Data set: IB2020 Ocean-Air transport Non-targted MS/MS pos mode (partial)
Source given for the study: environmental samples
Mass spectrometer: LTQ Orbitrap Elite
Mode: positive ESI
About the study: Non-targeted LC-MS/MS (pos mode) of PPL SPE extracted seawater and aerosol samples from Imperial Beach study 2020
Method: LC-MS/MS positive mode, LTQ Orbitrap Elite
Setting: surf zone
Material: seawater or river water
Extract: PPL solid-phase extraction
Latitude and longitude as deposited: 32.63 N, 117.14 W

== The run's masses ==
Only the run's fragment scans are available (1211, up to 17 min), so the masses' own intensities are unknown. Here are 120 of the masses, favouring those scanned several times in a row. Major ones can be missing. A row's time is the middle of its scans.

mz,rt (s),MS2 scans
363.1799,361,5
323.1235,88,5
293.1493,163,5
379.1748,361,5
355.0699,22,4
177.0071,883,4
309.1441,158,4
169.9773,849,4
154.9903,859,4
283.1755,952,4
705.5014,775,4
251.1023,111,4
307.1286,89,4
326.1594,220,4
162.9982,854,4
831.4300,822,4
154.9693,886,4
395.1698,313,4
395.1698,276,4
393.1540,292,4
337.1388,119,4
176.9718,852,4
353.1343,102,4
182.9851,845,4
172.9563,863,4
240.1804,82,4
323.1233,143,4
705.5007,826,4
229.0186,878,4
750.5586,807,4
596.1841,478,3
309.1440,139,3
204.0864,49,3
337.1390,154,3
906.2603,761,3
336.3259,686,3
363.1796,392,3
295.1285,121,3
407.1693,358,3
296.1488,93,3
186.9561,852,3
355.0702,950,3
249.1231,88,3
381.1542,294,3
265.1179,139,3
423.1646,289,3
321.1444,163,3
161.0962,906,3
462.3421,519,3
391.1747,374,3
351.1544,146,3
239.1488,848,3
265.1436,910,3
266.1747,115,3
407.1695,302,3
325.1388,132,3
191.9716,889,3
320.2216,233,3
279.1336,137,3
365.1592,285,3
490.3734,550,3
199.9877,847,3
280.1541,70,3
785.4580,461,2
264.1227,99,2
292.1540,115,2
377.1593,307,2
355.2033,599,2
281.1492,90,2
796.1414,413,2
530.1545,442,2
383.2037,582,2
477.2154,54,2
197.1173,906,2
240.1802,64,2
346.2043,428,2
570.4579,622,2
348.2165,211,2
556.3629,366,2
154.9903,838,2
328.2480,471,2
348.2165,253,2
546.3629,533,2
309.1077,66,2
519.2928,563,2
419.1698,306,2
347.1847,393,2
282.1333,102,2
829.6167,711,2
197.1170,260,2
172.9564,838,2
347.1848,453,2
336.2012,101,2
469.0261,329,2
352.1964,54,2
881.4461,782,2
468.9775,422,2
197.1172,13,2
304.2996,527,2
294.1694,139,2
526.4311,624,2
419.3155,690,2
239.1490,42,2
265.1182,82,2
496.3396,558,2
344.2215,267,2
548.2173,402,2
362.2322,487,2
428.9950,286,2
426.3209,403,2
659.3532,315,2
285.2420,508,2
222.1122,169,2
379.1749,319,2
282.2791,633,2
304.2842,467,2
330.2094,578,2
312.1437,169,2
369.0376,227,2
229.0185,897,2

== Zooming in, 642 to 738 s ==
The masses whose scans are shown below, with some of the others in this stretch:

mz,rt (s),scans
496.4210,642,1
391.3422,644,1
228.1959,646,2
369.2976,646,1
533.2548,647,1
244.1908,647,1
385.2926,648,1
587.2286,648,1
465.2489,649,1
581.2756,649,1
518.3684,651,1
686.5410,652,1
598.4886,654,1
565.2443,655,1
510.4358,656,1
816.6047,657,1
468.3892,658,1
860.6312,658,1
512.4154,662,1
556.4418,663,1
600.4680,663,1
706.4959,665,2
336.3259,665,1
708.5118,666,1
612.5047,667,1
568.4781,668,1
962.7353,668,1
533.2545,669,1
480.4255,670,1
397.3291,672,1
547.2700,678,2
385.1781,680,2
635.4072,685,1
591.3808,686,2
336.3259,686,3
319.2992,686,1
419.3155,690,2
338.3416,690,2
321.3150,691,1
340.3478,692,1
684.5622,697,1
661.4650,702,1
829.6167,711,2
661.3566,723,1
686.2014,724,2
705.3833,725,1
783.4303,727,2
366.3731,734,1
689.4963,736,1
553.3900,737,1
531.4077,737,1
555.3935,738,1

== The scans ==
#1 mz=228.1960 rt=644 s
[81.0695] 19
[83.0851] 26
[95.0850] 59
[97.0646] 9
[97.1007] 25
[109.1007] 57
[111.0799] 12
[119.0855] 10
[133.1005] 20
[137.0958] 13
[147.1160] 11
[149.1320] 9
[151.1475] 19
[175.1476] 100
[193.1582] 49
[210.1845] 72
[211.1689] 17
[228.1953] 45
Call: Ion formula C13H26NO2+; adduct and structure open. (p = 1.00). Likely class: Fatty Acyls.
Peaks:
- 81.0695: C6H9+ (loss of C7H17NO2)
- 83.0851: C6H11+ (loss of C7H15NO2)
- 95.0850: C7H11+ (loss of C6H15NO2)
- 97.0646: C6H9O+ (loss of C7H17NO)
- 97.1007: C7H13+ (loss of C6H13NO2)
- 109.1007: C8H13+ (loss of C5H13NO2)
- 111.0799: C7H11O+ (loss of C6H15NO)
- 119.0855: C9H11+
- 133.1005: C10H13+
- 147.1160: C11H15+
- 149.1320: C11H17+
- 151.1475: C11H19+ (loss of C2H7NO2)
- 175.1476: C13H19+ (loss of 2 H2O + NH3)
- 193.1582: C13H21O+ (loss of H2O + NH3)
- 210.1845: C13H24NO+ (loss of H2O)
- 211.1689: C13H23O2+ (loss of NH3)
- 228.1953: C13H26NO2+ (precursor)

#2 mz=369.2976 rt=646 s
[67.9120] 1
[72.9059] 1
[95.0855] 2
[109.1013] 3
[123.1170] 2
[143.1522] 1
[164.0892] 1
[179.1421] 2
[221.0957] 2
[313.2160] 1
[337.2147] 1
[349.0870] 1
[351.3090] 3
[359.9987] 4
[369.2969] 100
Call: Best ion formula, uncertain: C20H42NaO4+. This ion alone may not settle the call.

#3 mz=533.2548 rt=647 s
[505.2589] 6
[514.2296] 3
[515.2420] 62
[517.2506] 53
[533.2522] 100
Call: Best ion formula, uncertain: C33H33N4O3+. (p = 0.66). Likely class: Tetrapyrroles and derivatives.
Peaks:
- 505.2589: C32H33N4O2+ (loss of CO)
- 515.2420: C33H31N4O2+ (loss of H2O)
- 533.2522: C33H33N4O3+ (precursor)

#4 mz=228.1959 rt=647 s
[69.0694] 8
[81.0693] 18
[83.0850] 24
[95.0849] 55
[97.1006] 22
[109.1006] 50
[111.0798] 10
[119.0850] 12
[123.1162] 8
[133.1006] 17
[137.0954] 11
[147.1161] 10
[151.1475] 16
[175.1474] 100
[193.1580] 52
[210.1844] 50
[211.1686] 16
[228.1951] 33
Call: Ion formula C13H26NO2+; adduct and structure open. (p = 1.00).
Peaks:
- 69.0694: C5H9+ (loss of C8H17NO2)
- 81.0693: C6H9+ (loss of C7H17NO2)
- 83.0850: C6H11+ (loss of C7H15NO2)
- 95.0849: C7H11+ (loss of C6H15NO2)
- 97.1006: C7H13+ (loss of C6H13NO2)
- 109.1006: C8H13+ (loss of C5H13NO2)
- 111.0798: C7H11O+ (loss of C6H15NO)
- 119.0850: C9H11+
- 123.1162: C9H15+ (loss of C4H11NO2)
- 133.1006: C10H13+
- 147.1161: C11H15+
- 151.1475: C11H19+ (loss of C2H7NO2)
- 175.1474: C13H19+ (loss of 2 H2O + NH3)
- 193.1580: C13H21O+ (loss of H2O + NH3)
- 210.1844: C13H24NO+ (loss of H2O)
- 211.1686: C13H23O2+ (loss of NH3)
- 228.1951: C13H26NO2+ (precursor)

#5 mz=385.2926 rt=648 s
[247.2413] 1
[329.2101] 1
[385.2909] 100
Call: Likely 3,6,9,12-Tetraoxatetracosan-1-ol, CCCCCCCCCCCCOCCOCCOCCOCCO or a close isomer (C20H42O5, [M+Na]+). (p = 0.72). Likely class: Organooxygen compounds. This ion alone may not settle the call.
Peaks:
- 247.2413: C18H31+
- 385.2909: C20H42NaO5+ (precursor)

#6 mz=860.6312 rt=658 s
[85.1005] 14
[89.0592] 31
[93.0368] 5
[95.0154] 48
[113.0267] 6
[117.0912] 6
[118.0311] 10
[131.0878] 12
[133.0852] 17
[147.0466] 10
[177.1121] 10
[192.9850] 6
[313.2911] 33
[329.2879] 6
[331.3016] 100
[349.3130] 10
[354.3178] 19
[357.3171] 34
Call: Best ion formula, uncertain: C43H90NO15+. The call may need more than this one scan.

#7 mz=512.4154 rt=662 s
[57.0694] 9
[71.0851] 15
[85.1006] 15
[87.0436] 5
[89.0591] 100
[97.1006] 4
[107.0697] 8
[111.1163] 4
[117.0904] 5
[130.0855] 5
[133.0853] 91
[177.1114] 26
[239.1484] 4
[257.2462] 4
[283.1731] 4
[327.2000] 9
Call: [M+NH4]+ of C26H54O8; a weak lead is Dodecylheptaglycol, CCCCCCCCCCCCOCCOCCOCCOCCOCCOCCOCCO or something close to it. (p = 0.69). Likely class: Organooxygen compounds.
Peaks:
- 57.0694: C4H9+
- 71.0851: C5H11+
- 85.1006: C6H13+
- 87.0436: C4H7O2+
- 89.0591: C4H9O2+
- 97.1006: C7H13+
- 107.0697: C4H11O3+
- 111.1163: C8H15+
- 117.0904: C6H13O2+
- 133.0853: C6H13O3+
- 177.1114: C8H17O4+
- 239.1484: C10H23O6+
- 257.2462: C16H33O2+
- 283.1731: C12H27O7+
- 327.2000: C14H31O8+ (loss of C12H27N)

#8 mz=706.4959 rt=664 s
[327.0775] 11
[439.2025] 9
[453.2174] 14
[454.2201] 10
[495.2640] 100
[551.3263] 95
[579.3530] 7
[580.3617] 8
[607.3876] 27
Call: Candidate ion formulas, none certain: C44H69NO4P+, score 0.14.

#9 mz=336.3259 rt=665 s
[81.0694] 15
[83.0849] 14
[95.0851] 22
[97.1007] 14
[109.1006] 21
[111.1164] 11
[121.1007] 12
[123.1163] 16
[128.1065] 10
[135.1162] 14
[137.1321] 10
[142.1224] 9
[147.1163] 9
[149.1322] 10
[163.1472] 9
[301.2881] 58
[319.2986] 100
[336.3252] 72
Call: Ion formula C22H42NO+; adduct and structure open. (p = 0.99).
Peaks:
- 81.0694: C6H9+
- 83.0849: C6H11+
- 95.0851: C7H11+
- 97.1007: C7H13+
- 109.1006: C8H13+
- 111.1164: C8H15+
- 121.1007: C9H13+
- 123.1163: C9H15+
- 128.1065: C7H14NO+
- 135.1162: C10H15+
- 137.1321: C10H17+ (loss of C12H25NO)
- 142.1224: C8H16NO+ (loss of C14H26)
- 147.1163: C11H15+
- 149.1322: C11H17+ (loss of C11H25NO)
- 163.1472: C12H19+ (loss of C10H23NO)
- 301.2881: C22H37+ (loss of H2O + NH3)
- 319.2986: C22H39O+ (loss of NH3)
- 336.3252: C22H42NO+ (precursor)

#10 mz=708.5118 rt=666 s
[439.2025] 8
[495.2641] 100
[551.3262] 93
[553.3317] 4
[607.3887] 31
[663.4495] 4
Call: Candidate ion formulas, none certain: C44H71NO4P+, score 0.11.

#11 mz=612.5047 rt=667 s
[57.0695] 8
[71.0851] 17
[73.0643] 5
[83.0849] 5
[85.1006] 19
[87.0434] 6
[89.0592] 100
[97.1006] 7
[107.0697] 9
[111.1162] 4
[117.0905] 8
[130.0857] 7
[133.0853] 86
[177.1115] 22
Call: [M+NH4]+ of C32H66O9; a weak lead is CCCCCCCCCCCCCCCCOCCOCCOCCOCCOCCOCCOCCOCCO or something close to it. (p = 0.70).
Peaks:
- 57.0695: C4H9+
- 71.0851: C5H11+
- 73.0643: C4H9O+
- 83.0849: C6H11+
- 85.1006: C6H13+
- 87.0434: C4H7O2+
- 97.1006: C7H13+
- 107.0697: C4H11O3+
- 111.1162: C8H15+
- 117.0905: C6H13O2+

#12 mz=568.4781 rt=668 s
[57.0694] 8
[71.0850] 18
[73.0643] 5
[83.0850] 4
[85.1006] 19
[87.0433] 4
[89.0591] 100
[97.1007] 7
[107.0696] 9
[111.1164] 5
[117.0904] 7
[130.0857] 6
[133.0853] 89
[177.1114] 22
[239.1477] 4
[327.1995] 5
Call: [M+NH4]+ of C30H62O8; a weak lead is CCCCCCCCCCCCCCCCOCCOCCOCCOCCOCCOCCOCCO or something close to it. (p = 0.68).
Peaks:
- 57.0694: C4H9+
- 71.0850: C5H11+
- 73.0643: C4H9O+
- 83.0850: C6H11+
- 85.1006: C6H13+
- 87.0433: C4H7O2+
- 97.1007: C7H13+
- 107.0696: C4H11O3+
- 111.1164: C8H15+
- 117.0904: C6H13O2+
- 239.1477: C10H23O6+
- 327.1995: C14H31O8+

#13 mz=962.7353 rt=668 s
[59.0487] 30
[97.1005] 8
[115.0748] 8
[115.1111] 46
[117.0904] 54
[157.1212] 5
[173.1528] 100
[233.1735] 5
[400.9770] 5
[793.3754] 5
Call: Small ions: 173.1528 C10H21O2+, 117.0904 C6H13O2+, 115.1111 C7H15O+, 115.0748 C6H11O2+, 97.1005 C7H13+, 59.0487 C3H7O+.

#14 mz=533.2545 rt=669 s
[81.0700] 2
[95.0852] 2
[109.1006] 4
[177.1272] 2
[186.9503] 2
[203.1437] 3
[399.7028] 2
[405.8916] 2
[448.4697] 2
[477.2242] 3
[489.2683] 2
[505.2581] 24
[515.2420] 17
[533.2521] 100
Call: Best ion formula, uncertain: C33H33N4O3+. (p = 0.58).
Peaks:
- 81.0700: C6H9+
- 95.0852: C7H11+
- 109.1006: C8H13+
- 177.1272: C12H17O+
- 505.2581: C32H33N4O2+ (loss of CO)
- 515.2420: C33H31N4O2+ (loss of H2O)
- 533.2521: C33H33N4O3+ (precursor)

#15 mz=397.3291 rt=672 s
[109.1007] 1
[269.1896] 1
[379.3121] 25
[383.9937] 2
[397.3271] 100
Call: Ion formula C22H46NaO4+; adduct and structure open. This ion alone may not settle the call.

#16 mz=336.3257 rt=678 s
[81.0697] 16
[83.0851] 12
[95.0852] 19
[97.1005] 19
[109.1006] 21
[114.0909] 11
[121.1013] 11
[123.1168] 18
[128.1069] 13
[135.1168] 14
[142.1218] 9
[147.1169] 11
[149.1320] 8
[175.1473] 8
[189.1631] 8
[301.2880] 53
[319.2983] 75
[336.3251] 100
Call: Ion formula C22H42NO+; adduct and structure open. (p = 0.99).
Peaks:
- 81.0697: C6H9+
- 83.0851: C6H11+
- 95.0852: C7H11+
- 97.1005: C7H13+
- 109.1006: C8H13+
- 114.0909: C6H12NO+
- 121.1013: C9H13+
- 123.1168: C9H15+
- 128.1069: C7H14NO+
- 135.1168: C10H15+
- 142.1218: C8H16NO+ (loss of C14H26)
- 147.1169: C11H15+
- 149.1320: C11H17+ (loss of C11H25NO)
- 175.1473: C13H19+
- 301.2880: C22H37+ (loss of H2O + NH3)
- 319.2983: C22H39O+ (loss of NH3)
- 336.3251: C22H42NO+ (precursor)

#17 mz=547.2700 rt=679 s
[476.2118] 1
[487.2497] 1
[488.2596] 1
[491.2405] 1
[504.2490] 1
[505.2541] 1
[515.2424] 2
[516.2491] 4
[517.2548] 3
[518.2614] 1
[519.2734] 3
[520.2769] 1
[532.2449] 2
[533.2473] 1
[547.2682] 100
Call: Best ion formula, uncertain: C34H35N4O3+. (p = 0.54).
Chance of each structure for C34H34N4O3 [M+H]+:
- C=CC1=C(C)C2=NC1=CC1=NC(=CC3=C(C)C4=C(O)C5(OC)C(=O)CCC6C(=C5C4=N3)NC(=C2)C6C)C(CC)=C1C, p=45%
- none of these, p=55%
Peaks:
- 491.2405: C31H31N4O2+ (loss of C3H4O)
- 504.2490: C32H32N4O2+•
- 515.2424: C33H31N4O2+ (loss of CH4O)
- 516.2491: C33H32N4O2+•
- 519.2734: C33H35N4O2+ (loss of CO)
- 532.2449: C33H32N4O3+•
- 547.2682: C34H35N4O3+ (precursor)

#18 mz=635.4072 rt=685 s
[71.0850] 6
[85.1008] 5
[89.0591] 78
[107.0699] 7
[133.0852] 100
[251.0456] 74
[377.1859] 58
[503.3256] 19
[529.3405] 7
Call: Small ions: 133.0852 C6H13O3+, 107.0699 C4H11O3+, 89.0591 C4H9O2+, 85.1008 C6H13+, 71.0850 C5H11+. Commonly read as 133.0852 (polyethylene glycol unit), 89.0591 (polyethylene glycol unit), though other structures fit.

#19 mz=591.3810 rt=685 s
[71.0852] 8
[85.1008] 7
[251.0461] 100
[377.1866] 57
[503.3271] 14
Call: Candidate ion formulas, none certain: C34H56O6P+, score 0.63. If right, neutral C34H55O6P, [M+H]+. Assuming C34H56O6P+: fragments: 503.3271 C30H48O4P+, 377.1866 C21H30O4P+, 251.0461 C12H12O4P+, 85.1008 C6H13+, 71.0852 C5H11+.

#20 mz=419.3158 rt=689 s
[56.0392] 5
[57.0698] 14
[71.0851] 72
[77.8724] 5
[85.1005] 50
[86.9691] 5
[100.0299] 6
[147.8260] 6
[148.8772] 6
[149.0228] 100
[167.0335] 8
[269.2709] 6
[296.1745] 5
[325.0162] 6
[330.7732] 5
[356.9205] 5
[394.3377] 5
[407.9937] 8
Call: Candidate ion formulas, none certain: C26H43O4+, score 0.82. If right, neutral C26H42O4, [M+H]+. Assuming C26H43O4+: peaks explained: 167.0335 C8H7O4+, 149.0228 C8H5O3+, 85.1005 C6H13+, 71.0851 C5H11+, 57.0698 C4H9+.

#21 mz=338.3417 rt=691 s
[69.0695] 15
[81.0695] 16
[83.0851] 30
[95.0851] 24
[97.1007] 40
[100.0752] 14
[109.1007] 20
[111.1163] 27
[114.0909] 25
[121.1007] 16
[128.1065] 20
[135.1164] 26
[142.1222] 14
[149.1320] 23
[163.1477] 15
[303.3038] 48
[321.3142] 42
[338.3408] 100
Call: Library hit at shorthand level: FA 22:1 amide | C22H43NO | [M+H]+. Double-bond position and branching are not determined.
Peaks:
- 81.0695: C6H9+
- 83.0851: C6H11+
- 95.0851: C7H11+
- 97.1007: C7H13+
- 100.0752: C5H10NO+
- 109.1007: C8H13+
- 111.1163: C8H15+
- 114.0909: C6H12NO+
- 121.1007: C9H13+
- 128.1065: C7H14NO+
- 135.1164: C10H15+
- 142.1222: C8H16NO+ (loss of C14H28)
- 149.1320: C11H17+
- 163.1477: C12H19+
- 303.3038: C22H39+ (loss of H2O + NH3)
- 321.3142: C22H41O+ (loss of NH3)
- 338.3408: C22H44NO+ (precursor)

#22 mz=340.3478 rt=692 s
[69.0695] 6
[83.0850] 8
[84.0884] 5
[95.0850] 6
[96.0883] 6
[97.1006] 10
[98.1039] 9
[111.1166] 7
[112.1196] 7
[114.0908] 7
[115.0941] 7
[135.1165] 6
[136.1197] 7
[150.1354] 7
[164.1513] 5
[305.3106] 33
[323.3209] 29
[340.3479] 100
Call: Neutral losses: NH3 to 323.3209, H2O + NH3 to 305.3106. Small ions: 135.1165 C10H15+, 114.0908 C6H12NO+, 111.1166 C8H15+, 97.1006 C7H13+, 95.0850 C7H11+, 83.0850 C6H11+, 69.0695 C5H9+.

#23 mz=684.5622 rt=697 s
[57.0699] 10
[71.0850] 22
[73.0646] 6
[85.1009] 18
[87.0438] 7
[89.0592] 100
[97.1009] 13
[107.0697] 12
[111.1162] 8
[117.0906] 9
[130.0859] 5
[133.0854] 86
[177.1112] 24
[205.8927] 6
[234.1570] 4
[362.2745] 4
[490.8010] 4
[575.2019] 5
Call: [M+NH4]+ of C36H74O10; a weak lead is CCCCCCCCCCCCCCCCCCOCCOCCOCCOCCOCCOCCOCCOCCOCCO or something close to it. (p = 0.53).
Peaks:
- 57.0699: C4H9+
- 71.0850: C5H11+
- 73.0646: C4H9O+
- 85.1009: C6H13+
- 87.0438: C4H7O2+
- 97.1009: C7H13+
- 107.0697: C4H11O3+
- 111.1162: C8H15+
- 117.0906: C6H13O2+

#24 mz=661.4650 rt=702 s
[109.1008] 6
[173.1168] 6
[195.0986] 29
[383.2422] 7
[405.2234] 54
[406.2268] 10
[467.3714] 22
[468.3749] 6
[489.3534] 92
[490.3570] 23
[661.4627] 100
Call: Best ion formula, uncertain: C37H66NaO8+.
Peaks:
- 109.1008: C8H13+
- 173.1168: C9H17O3+
- 195.0986: C9H16NaO3+
- 383.2422: C21H35O6+
- 405.2234: C21H34NaO6+
- 467.3714: C28H51O5+ (loss of C9H15NaO3)
- 489.3534: C28H50NaO5+ (loss of C9H16O3)
- 661.4627: C37H66NaO8+ (precursor)

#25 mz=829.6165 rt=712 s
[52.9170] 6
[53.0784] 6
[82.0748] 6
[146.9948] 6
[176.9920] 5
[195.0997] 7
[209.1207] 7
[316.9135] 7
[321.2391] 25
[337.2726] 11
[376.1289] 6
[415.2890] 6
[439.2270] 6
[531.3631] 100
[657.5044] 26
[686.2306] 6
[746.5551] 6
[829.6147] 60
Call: Best ion formula, uncertain: C48H86NaO9+.
Peaks:
- 195.0997: C11H15O3+
- 321.2391: C18H34NaO3+
- 337.2726: C21H37O3+
- 439.2270: C21H36NaO8+
- 531.3631: C30H52NaO6+
- 829.6147: C48H86NaO9+ (precursor)

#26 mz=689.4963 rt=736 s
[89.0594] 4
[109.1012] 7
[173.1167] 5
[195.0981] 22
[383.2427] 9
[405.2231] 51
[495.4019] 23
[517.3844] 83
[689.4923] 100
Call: Best ion formula, uncertain: C39H70NaO8+.
Peaks:
- 109.1012: C8H13+
- 173.1167: C9H17O3+
- 195.0981: C9H16NaO3+
- 405.2231: C21H34NaO6+
- 495.4019: C30H55O5+ (loss of C9H15NaO3)
- 517.3844: C30H54NaO5+ (loss of C9H16O3)
- 689.4923: C39H70NaO8+ (precursor)

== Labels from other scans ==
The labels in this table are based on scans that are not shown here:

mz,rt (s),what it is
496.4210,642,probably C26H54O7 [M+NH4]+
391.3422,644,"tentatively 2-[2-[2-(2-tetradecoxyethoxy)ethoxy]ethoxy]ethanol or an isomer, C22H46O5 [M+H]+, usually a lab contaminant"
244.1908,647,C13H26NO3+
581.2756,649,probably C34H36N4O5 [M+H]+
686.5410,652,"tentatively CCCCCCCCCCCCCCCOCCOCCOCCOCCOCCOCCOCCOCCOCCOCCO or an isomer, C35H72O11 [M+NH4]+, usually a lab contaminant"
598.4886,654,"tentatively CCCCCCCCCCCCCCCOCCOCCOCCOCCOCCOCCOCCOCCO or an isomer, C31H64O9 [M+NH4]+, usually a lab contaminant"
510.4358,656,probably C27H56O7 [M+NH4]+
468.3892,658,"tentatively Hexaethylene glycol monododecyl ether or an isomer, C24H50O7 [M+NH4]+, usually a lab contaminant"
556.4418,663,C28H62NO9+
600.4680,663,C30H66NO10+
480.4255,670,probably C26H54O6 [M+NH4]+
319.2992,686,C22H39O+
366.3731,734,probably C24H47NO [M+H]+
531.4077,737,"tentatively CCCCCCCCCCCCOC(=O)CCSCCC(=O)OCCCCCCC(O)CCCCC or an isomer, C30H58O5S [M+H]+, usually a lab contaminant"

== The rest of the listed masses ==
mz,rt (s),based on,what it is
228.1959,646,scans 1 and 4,C13H26NO2+
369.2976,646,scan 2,tentatively C20H42NaO4+
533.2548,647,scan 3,tentatively C33H33N4O3+
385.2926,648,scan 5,"likely 3,6,9,12-Tetraoxatetracosan-1-ol or an isomer, C20H42O5 [M+Na]+, usually a lab contaminant"
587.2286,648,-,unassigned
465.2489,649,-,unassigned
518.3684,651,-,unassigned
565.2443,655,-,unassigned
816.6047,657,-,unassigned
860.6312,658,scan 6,tentatively C43H90NO15+
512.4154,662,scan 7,"tentatively Dodecylheptaglycol or an isomer, C26H54O8 [M+NH4]+, usually a lab contaminant"
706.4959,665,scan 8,unassigned
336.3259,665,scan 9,C22H42NO+
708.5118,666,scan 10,unassigned
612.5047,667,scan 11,"tentatively CCCCCCCCCCCCCCCCOCCOCCOCCOCCOCCOCCOCCOCCO or an isomer, C32H66O9 [M+NH4]+, usually a lab contaminant"
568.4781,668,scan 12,"tentatively CCCCCCCCCCCCCCCCOCCOCCOCCOCCOCCOCCOCCO or an isomer, C30H62O8 [M+NH4]+, usually a lab contaminant"
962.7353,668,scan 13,unassigned
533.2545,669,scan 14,tentatively C33H33N4O3+
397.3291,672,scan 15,probably C22H46NaO4+
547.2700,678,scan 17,tentatively C34H35N4O3+
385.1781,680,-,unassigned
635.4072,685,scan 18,unassigned
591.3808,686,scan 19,unassigned
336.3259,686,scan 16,C22H42NO+
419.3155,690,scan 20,unassigned
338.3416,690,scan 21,"putatively FA 22:1 amide, C22H43NO [M+H]+, usually a lab contaminant"
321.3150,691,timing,"probably [M+H-NH3]+ of the molecule that gives 338.3416 (putatively FA 22:1 amide), usually a lab contaminant"
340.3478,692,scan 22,unassigned
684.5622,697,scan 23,"tentatively CCCCCCCCCCCCCCCCCCOCCOCCOCCOCCOCCOCCOCCOCCOCCO or an isomer, C36H74O10 [M+NH4]+, usually a lab contaminant"
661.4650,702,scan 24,tentatively C37H66NaO8+
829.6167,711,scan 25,tentatively C48H86NaO9+
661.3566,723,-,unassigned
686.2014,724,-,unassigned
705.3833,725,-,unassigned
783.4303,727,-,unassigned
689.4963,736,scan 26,tentatively C39H70NaO8+
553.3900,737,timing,"probably [M+Na]+ of the molecule that gives 531.4077 (tentatively CCCCCCCCCCCCOC(=O)CCSCCC(=O)OCCCCCCC(O)CCCCC or an isomer), usually a lab contaminant"
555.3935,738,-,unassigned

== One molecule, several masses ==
- At 690 s, 2 masses probably come from one molecule, putatively FA 22:1 amide (C22H43NO), usually a lab contaminant: 338.3416 [M+H]+ and 321.3150 [M+H-NH3]+.
- At 737 s, 2 masses probably come from one molecule, tentatively CCCCCCCCCCCCOC(=O)CCSCCC(=O)OCCCCCCC(O)CCCCC or an isomer (C30H58O5S), usually a lab contaminant: 531.4077 [M+H]+ and 553.3900 [M+Na]+.